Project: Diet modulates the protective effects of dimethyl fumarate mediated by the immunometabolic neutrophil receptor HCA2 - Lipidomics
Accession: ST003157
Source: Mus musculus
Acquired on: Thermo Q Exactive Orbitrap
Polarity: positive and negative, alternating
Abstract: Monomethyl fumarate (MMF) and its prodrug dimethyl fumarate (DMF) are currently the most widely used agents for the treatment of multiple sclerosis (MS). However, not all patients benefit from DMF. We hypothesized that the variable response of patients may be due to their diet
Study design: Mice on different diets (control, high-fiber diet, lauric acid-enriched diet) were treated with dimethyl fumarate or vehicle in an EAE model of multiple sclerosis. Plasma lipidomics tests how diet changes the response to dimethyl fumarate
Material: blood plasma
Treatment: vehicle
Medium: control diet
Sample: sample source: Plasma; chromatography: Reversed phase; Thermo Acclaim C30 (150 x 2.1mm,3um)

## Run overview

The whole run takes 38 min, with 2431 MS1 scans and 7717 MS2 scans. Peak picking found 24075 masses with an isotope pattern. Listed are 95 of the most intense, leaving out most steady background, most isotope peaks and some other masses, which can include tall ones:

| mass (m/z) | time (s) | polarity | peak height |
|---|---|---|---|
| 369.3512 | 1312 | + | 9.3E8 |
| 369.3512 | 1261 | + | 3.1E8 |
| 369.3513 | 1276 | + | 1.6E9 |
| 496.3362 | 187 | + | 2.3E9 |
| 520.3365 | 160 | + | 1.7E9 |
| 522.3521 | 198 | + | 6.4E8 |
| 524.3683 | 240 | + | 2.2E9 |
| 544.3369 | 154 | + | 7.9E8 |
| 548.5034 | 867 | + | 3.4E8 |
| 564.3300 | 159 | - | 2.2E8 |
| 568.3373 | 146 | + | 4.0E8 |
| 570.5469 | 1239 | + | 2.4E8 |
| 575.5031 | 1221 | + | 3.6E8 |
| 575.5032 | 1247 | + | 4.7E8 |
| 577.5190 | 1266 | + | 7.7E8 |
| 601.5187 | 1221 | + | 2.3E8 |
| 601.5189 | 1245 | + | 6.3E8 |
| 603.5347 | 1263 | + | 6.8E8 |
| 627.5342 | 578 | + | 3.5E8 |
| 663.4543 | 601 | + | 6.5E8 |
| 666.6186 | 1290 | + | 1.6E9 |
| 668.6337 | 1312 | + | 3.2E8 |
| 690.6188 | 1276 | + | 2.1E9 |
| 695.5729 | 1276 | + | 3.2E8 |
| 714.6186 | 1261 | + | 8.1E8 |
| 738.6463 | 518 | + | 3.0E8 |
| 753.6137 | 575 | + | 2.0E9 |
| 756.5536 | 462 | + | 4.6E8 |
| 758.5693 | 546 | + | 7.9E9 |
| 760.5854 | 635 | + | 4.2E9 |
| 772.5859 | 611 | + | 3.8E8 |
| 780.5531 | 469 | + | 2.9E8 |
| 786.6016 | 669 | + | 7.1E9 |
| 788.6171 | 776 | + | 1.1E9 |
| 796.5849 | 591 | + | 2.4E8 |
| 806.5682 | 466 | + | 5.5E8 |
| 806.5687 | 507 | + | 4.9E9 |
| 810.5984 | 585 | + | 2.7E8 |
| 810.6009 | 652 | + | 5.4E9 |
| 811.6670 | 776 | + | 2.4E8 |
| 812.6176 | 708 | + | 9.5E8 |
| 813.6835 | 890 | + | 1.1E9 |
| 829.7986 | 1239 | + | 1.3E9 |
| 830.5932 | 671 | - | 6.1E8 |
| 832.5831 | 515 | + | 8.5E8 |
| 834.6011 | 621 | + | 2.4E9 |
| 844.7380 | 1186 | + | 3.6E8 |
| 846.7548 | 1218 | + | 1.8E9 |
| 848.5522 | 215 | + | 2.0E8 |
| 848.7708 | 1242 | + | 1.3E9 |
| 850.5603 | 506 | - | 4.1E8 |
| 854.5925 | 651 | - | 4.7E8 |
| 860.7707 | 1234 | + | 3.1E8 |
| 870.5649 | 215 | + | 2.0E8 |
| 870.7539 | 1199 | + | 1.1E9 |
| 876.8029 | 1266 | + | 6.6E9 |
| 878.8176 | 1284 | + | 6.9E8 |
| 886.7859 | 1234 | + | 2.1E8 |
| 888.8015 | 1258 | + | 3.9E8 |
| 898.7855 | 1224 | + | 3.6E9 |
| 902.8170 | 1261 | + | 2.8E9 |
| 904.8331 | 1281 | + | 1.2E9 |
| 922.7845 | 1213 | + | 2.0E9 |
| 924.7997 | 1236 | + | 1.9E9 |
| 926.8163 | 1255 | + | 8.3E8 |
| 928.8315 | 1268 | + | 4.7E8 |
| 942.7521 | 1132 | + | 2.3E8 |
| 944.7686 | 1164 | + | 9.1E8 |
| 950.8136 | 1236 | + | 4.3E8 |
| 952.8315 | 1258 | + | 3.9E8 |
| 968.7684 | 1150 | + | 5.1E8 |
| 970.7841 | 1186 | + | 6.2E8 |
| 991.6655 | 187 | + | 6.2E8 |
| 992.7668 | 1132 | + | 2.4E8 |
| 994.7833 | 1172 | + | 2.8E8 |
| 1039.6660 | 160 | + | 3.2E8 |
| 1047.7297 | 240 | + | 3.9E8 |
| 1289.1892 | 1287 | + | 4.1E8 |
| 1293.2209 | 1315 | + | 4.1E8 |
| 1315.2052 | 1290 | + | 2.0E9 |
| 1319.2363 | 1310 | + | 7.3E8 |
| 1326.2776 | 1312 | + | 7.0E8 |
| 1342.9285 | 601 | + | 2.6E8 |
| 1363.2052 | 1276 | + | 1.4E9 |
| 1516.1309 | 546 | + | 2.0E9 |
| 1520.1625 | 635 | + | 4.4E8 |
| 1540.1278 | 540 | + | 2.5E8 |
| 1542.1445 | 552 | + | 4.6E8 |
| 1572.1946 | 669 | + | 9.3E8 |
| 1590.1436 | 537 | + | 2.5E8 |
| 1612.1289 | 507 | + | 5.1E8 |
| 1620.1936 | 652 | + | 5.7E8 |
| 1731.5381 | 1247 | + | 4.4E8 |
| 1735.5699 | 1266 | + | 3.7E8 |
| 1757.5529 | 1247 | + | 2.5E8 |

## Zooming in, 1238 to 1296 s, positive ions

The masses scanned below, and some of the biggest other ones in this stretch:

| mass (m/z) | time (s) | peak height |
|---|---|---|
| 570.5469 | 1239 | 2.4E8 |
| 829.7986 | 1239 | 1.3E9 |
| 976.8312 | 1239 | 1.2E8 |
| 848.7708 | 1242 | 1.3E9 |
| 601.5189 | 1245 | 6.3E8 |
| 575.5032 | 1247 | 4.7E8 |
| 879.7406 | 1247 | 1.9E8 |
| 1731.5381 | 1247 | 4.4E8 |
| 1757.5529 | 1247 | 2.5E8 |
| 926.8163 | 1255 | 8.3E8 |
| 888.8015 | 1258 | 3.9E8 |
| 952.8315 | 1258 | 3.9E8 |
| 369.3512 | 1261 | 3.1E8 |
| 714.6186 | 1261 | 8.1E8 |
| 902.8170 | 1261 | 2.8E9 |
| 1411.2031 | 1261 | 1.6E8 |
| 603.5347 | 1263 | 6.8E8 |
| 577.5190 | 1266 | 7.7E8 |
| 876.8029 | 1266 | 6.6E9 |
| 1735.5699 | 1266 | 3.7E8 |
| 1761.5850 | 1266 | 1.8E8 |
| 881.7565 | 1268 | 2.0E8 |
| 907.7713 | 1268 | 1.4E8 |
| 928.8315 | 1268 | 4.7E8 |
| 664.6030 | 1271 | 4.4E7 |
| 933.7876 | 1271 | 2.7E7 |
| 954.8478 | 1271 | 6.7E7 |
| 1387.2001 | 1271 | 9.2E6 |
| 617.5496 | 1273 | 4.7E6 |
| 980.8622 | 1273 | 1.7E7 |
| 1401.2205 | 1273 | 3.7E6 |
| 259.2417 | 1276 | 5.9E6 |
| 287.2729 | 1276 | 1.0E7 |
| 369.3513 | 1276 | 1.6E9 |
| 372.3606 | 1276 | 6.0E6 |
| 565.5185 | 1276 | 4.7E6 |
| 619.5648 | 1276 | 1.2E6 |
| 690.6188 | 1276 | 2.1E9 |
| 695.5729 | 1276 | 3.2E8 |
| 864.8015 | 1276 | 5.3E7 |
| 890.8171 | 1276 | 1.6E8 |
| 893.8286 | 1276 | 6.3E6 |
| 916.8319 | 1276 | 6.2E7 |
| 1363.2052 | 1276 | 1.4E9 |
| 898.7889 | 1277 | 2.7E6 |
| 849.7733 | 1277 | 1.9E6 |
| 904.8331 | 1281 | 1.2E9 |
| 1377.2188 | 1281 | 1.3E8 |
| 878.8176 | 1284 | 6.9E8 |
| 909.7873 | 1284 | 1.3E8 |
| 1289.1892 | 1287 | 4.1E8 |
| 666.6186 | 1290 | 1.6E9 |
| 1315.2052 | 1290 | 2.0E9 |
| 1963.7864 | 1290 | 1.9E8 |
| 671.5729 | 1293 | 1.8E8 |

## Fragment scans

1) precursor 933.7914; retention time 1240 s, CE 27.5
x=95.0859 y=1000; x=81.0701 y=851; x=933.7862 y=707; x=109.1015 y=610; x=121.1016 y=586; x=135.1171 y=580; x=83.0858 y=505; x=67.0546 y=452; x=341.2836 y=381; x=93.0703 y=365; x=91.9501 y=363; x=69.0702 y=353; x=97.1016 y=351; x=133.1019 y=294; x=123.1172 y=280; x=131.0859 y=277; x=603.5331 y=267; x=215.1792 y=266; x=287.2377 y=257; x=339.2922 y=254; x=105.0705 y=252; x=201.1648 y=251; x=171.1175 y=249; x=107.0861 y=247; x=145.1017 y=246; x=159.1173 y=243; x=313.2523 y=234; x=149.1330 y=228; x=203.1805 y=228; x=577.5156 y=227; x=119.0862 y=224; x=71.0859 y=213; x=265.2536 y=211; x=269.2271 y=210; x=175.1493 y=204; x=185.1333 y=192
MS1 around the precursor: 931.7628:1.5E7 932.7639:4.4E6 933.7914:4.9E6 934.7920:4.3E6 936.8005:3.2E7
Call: Tentative composition C61H105O6+.

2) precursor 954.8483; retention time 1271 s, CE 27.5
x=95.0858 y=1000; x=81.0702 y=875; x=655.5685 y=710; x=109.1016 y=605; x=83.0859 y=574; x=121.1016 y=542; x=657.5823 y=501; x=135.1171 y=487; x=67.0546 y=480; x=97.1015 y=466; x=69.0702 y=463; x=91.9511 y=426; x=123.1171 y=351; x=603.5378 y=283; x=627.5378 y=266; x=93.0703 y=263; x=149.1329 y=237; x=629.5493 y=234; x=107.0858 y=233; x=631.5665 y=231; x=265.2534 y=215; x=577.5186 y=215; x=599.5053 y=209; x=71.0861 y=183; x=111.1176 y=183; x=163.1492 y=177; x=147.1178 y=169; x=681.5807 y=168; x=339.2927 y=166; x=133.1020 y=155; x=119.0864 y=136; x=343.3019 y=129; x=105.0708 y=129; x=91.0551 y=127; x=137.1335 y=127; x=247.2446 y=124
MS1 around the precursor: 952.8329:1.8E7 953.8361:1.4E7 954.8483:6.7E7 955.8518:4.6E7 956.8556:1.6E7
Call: triacylglycerol; TG 58:5; C61H108O6; [M+NH4]+.

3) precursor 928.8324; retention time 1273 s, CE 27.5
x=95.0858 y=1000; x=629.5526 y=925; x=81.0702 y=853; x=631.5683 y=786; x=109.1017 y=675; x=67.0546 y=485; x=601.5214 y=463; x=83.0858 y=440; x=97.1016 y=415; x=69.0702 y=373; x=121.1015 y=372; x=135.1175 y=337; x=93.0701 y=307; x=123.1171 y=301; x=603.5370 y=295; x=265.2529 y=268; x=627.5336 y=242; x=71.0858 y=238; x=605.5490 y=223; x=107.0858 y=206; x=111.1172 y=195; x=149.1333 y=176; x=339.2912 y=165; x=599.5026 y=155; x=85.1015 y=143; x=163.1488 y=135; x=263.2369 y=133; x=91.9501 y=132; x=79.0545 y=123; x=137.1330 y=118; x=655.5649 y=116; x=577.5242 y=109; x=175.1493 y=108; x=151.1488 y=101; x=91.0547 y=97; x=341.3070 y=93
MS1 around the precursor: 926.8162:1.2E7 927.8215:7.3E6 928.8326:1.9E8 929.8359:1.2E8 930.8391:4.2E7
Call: Level 3: TG 56:4 | C59H106O6 | [M+NH4]+.

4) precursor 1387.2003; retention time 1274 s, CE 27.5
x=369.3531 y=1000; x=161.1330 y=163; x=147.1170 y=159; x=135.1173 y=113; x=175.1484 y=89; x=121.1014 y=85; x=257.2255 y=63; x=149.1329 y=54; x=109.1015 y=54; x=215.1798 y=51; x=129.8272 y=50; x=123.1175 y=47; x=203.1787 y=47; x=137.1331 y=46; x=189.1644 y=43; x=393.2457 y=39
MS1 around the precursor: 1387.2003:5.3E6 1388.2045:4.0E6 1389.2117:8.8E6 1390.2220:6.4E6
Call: Tentative composition C96H156NO4+. Another ion of the same compound would help confirm this.

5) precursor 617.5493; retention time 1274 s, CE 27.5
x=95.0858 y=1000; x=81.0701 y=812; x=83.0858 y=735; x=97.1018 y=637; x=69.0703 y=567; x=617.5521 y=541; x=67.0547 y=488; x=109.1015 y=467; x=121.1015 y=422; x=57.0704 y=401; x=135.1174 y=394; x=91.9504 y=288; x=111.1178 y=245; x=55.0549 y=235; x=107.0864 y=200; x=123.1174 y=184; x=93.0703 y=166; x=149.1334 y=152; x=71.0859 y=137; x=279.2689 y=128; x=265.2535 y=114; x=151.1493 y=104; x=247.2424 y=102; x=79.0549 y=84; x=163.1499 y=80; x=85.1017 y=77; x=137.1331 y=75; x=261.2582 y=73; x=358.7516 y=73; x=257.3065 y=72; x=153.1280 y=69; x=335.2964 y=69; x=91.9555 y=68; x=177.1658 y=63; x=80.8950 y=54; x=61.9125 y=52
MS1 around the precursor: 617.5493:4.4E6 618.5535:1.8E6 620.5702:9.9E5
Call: Tentative composition C40H73O4+.

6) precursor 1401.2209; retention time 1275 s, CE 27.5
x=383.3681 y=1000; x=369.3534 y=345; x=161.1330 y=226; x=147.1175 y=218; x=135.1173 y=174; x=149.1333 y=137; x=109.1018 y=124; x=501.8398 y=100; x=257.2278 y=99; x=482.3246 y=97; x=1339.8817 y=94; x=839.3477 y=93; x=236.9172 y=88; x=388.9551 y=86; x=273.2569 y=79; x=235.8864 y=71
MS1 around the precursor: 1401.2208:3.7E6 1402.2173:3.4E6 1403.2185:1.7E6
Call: Small ions: 161.1330 C12H17+, 149.1333 C11H17+, 147.1175 C11H15+, 135.1173 C10H15+, 109.1018 C8H13+.

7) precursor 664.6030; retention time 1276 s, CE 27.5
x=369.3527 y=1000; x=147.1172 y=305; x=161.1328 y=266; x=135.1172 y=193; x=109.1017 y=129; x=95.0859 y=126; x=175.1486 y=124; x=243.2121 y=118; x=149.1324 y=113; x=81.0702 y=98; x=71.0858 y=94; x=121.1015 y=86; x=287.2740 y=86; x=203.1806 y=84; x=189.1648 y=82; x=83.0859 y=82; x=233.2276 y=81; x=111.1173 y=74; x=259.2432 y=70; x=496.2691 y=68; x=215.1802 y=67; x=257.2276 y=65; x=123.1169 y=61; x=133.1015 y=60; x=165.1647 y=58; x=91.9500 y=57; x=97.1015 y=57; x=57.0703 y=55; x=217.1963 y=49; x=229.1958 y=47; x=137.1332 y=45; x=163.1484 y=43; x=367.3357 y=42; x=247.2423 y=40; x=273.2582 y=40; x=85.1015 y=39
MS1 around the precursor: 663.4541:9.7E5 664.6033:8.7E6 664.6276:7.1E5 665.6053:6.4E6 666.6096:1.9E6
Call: CE 18:3, C45H74O2, [M+NH4]+; cholesteryl ester by its class-specific fragments.

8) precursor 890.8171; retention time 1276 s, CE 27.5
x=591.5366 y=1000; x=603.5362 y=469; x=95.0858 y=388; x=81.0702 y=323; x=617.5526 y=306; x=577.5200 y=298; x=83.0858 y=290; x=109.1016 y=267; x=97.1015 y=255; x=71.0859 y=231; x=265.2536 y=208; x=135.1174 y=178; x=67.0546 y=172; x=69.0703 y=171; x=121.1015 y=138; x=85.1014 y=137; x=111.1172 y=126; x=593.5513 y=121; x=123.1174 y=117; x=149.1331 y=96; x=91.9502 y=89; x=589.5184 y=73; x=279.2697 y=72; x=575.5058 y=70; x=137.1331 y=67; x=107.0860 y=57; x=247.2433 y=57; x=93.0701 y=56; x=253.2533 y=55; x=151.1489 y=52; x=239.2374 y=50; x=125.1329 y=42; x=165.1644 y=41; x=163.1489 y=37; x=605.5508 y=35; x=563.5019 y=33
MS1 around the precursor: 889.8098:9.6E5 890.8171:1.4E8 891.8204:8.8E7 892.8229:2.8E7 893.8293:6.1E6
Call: triacylglycerol; TG 53:2; C56H104O6; [M+NH4]+.

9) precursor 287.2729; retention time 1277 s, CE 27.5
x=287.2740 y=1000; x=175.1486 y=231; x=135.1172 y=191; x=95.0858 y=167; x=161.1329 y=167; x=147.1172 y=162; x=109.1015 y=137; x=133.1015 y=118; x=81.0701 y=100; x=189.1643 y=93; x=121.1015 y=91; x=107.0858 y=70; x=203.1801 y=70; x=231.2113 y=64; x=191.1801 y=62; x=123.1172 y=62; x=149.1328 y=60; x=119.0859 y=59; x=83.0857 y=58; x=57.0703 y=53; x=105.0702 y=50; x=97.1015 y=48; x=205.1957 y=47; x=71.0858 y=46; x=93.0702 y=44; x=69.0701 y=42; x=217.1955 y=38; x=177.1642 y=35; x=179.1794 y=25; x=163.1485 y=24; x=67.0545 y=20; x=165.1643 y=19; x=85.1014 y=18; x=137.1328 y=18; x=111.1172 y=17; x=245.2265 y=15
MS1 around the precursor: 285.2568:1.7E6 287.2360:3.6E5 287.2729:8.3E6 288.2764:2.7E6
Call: Composition C21H35+; not identified further.

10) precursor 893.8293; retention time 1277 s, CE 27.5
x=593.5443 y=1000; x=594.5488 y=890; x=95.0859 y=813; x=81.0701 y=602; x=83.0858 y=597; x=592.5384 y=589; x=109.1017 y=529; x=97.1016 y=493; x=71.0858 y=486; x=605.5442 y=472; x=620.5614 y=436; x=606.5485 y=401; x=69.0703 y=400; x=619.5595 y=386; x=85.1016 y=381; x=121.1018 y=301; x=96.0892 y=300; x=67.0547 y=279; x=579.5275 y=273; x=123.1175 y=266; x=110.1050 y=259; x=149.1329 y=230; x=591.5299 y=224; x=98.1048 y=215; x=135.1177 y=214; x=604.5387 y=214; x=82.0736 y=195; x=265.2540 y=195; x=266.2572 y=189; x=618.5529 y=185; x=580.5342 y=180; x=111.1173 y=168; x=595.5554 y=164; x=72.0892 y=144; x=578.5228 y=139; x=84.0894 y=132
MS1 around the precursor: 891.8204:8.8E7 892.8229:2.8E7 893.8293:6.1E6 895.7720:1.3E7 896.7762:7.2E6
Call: Level 4: C55H105NO6 | [M+NH4]+.

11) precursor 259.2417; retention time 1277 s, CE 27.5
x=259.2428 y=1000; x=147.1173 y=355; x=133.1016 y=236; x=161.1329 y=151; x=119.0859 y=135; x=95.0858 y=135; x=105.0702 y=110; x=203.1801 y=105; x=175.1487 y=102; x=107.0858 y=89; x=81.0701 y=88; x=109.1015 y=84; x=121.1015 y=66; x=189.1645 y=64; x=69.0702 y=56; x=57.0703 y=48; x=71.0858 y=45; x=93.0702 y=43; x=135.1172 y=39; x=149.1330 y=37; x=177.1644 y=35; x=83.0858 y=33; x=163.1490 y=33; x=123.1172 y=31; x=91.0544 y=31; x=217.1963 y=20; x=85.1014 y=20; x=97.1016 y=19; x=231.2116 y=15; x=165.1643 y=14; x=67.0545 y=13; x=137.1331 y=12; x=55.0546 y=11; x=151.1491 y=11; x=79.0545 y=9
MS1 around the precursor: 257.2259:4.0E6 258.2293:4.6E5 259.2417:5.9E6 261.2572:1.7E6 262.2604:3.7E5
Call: Composition C19H31+; not identified further.

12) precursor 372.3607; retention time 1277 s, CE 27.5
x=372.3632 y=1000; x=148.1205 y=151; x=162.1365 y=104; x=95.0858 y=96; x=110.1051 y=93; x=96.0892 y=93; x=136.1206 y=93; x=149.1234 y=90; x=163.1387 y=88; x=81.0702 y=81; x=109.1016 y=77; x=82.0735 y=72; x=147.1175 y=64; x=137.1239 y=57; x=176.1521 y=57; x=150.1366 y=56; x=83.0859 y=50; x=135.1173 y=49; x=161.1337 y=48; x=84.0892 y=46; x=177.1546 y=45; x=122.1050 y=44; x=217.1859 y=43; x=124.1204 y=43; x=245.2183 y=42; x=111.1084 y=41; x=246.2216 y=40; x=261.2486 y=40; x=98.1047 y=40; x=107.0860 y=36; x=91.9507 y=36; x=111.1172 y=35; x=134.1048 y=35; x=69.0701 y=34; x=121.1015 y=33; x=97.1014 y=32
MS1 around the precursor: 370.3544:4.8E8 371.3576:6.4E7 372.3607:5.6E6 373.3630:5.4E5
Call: Small ions: 147.1175 C11H15+, 109.1016 C8H13+, 95.0858 C7H11+, 83.0859 C6H11+, 81.0702 C6H9+.

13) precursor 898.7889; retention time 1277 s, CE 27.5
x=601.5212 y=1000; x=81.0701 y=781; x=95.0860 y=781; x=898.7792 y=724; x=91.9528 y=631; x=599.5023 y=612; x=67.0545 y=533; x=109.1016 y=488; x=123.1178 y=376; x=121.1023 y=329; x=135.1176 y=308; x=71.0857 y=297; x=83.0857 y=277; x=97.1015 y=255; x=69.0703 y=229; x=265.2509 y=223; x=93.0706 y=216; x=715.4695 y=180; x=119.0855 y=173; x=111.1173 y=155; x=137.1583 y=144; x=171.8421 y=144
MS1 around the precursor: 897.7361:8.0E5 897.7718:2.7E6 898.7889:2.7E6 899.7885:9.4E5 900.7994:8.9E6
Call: Small ions: 123.1178 C9H15+, 109.1016 C8H13+, 95.0860 C7H11+, 81.0701 C6H9+, 67.0545 C5H7+.

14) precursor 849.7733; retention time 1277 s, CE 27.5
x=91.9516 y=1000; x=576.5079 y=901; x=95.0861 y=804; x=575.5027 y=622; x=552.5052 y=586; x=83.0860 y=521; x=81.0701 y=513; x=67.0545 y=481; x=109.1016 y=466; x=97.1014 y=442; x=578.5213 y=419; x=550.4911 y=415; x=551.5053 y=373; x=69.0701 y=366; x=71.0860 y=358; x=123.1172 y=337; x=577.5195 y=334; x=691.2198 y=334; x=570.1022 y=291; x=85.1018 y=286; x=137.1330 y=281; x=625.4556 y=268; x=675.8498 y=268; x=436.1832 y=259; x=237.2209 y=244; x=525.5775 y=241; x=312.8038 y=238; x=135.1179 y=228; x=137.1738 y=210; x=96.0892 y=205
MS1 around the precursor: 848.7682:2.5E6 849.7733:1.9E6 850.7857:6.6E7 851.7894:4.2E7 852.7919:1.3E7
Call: Composition C53H102NO6+; not identified further. What was isolated is the M+1 isotope of that ion.

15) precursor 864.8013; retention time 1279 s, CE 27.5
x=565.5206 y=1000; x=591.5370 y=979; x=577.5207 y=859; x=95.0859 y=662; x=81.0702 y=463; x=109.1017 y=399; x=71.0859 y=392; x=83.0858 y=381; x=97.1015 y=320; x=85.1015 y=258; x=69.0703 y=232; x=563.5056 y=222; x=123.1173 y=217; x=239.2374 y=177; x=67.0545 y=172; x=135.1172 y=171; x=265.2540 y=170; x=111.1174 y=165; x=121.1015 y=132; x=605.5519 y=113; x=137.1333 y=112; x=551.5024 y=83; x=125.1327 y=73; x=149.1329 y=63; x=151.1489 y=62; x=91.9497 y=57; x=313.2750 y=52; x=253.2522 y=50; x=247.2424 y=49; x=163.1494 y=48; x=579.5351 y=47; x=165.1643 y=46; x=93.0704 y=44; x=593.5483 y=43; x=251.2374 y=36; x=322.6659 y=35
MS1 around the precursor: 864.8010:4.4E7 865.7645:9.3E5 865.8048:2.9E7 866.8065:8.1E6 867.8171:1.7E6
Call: Lipid: TG 51:1 (C54H102O6, [M+NH4]+).

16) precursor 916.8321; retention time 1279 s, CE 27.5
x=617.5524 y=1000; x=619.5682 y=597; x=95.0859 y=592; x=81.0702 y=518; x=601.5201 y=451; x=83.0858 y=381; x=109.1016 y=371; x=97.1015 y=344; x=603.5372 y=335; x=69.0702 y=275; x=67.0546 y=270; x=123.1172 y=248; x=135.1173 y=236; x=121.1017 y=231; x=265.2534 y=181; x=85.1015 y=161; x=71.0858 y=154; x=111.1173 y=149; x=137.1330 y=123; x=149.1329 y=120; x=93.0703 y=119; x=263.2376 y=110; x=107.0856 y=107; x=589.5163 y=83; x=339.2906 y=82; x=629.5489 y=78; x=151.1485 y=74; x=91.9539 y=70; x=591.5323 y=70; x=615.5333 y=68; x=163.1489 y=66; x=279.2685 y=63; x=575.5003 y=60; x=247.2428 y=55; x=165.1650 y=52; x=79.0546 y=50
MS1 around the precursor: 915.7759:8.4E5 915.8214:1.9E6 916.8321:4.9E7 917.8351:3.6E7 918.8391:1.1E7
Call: Lipid: TG 55:3 (C58H106O6, [M+NH4]+).

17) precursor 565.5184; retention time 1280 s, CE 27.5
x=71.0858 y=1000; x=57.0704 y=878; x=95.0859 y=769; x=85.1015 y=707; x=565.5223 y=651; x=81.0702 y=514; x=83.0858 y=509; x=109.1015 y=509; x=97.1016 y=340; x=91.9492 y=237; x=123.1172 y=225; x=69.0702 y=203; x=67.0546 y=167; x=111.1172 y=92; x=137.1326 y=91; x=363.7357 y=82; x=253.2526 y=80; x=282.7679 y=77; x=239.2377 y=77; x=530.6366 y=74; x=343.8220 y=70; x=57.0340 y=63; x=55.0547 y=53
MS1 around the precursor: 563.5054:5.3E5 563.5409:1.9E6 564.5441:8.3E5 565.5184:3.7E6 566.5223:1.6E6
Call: Appears at about the same time as scan 15, which has this ion among its fragments, so it may be a piece formed before the scan. Without that clue: Composition C36H69O4+; not identified further. Likely class: Glycerolipids.

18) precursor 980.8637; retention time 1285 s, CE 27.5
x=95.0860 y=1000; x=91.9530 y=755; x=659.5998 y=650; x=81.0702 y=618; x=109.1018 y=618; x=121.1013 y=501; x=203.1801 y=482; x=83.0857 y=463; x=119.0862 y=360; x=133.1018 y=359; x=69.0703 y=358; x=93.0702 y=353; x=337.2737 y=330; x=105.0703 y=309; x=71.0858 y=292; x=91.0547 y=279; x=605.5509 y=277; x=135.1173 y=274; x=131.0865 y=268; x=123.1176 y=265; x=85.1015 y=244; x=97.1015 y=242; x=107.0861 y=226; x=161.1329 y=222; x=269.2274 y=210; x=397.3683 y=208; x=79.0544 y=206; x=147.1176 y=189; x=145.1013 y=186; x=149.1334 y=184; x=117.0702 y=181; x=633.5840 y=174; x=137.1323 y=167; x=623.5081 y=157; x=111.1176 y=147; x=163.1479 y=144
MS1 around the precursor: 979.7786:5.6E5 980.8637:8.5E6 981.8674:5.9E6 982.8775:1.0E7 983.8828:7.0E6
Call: Tentative composition C63H114NO6+.

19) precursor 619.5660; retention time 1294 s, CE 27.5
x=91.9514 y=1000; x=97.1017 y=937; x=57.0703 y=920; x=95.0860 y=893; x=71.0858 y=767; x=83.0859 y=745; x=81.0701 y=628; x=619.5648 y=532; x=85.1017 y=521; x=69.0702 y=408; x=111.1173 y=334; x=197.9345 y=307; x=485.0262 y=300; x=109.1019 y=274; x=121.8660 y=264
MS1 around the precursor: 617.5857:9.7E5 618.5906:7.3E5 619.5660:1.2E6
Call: Composition C40H75O4+; not identified further.

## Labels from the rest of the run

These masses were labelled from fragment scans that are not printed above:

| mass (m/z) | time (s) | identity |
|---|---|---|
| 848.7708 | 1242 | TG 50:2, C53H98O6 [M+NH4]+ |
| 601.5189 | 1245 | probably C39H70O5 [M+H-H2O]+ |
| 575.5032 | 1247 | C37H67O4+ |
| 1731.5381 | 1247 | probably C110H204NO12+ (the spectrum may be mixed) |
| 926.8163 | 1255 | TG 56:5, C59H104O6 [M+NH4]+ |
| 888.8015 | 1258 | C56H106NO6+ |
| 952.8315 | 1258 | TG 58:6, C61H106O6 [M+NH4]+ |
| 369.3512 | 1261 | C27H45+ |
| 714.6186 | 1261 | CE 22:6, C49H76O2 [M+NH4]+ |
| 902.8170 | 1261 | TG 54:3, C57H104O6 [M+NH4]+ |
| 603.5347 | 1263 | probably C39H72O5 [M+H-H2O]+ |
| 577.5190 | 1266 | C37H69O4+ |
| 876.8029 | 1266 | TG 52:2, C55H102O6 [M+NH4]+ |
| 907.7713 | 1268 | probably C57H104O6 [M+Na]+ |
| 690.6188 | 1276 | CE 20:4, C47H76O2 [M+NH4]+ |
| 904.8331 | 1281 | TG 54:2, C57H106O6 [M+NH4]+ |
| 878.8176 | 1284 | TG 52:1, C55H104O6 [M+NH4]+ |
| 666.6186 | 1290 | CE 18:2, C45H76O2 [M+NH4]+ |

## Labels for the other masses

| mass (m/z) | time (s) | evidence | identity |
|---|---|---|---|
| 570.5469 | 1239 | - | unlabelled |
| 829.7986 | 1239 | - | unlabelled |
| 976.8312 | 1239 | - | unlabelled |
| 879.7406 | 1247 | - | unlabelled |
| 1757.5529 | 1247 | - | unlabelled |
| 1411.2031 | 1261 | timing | probably [2M+NH4]+ of the molecule that gives 714.6186 (CE 22:6) |
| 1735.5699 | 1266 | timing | probably [2M+NH4]+ of the molecule that gives 876.8029 (TG 52:2) |
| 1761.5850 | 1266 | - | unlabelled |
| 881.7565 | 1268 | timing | probably [M+Na]+ of the molecule that gives 876.8029 (TG 52:2) |
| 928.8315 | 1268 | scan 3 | TG 56:4, C59H106O6 [M+NH4]+ |
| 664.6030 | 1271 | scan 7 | CE 18:3, C45H74O2 [M+NH4]+ |
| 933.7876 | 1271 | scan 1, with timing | tentatively C61H105O6+, though it may just be [M+Na]+ of the molecule that gives 928.8315 (TG 56:4) |
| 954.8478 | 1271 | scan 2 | TG 58:5, C61H108O6 [M+NH4]+ |
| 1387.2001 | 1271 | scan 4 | tentatively C96H156NO4+ |
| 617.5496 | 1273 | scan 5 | tentatively C40H73O4+ |
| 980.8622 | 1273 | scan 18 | tentatively C63H114NO6+ |
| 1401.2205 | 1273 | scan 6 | unlabelled |
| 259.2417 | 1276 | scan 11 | C19H31+ |
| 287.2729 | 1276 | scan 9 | C21H35+ |
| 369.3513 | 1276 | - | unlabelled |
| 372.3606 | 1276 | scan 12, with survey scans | probably an isotope peak of 369.3513 |
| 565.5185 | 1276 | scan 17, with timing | C36H69O4+, probably an in-source fragment of the molecule that gives 864.8015 (TG 51:1) |
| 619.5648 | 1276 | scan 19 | C40H75O4+ |
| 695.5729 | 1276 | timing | probably [M+Na]+ of the molecule that gives 690.6188 (CE 20:4) |
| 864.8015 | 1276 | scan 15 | TG 51:1, C54H102O6 [M+NH4]+ |
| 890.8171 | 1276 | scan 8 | TG 53:2, C56H104O6 [M+NH4]+ |
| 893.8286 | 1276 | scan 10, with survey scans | probably an isotope peak of 890.8171, and not the ion that its scan alone suggests |
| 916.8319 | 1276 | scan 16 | TG 55:3, C58H106O6 [M+NH4]+ |
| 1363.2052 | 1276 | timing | probably [2M+NH4]+ of the molecule that gives 690.6188 (CE 20:4) |
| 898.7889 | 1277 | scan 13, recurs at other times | unlabelled (perhaps background, or a peak's tail) |
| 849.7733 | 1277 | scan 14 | perhaps an isotope peak of C53H102NO6+ |
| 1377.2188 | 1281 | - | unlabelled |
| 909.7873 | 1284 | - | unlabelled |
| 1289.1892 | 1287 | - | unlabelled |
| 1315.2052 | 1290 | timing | probably [2M+NH4]+ of the molecule that gives 666.6186 (CE 18:2) |
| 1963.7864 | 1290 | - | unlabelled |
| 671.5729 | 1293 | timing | probably [M+Na]+ of the molecule that gives 666.6186 (CE 18:2) |

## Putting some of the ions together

- At 1261 s, 2 masses probably come from one molecule, CE 22:6 (C49H76O2): 714.6186 [M+NH4]+ and 1411.2031 [2M+NH4]+.
- At 1266 s, 3 masses probably come from one molecule, TG 52:2 (C55H102O6): 876.8029 [M+NH4]+, 881.7565 [M+Na]+ and 1735.5699 [2M+NH4]+.
- At 1276 s, 2 masses probably come from one molecule, TG 51:1 (C54H102O6): 864.8015 [M+NH4]+ and 565.5185 fragment.
- At 1276 s, 3 masses probably come from one molecule, CE 20:4 (C47H76O2): 690.6188 [M+NH4]+, 695.5729 [M+Na]+ and 1363.2052 [2M+NH4]+.
- At 1290 s, 3 masses probably come from one molecule, CE 18:2 (C45H76O2): 666.6186 [M+NH4]+, 671.5729 [M+Na]+ and 1315.2052 [2M+NH4]+.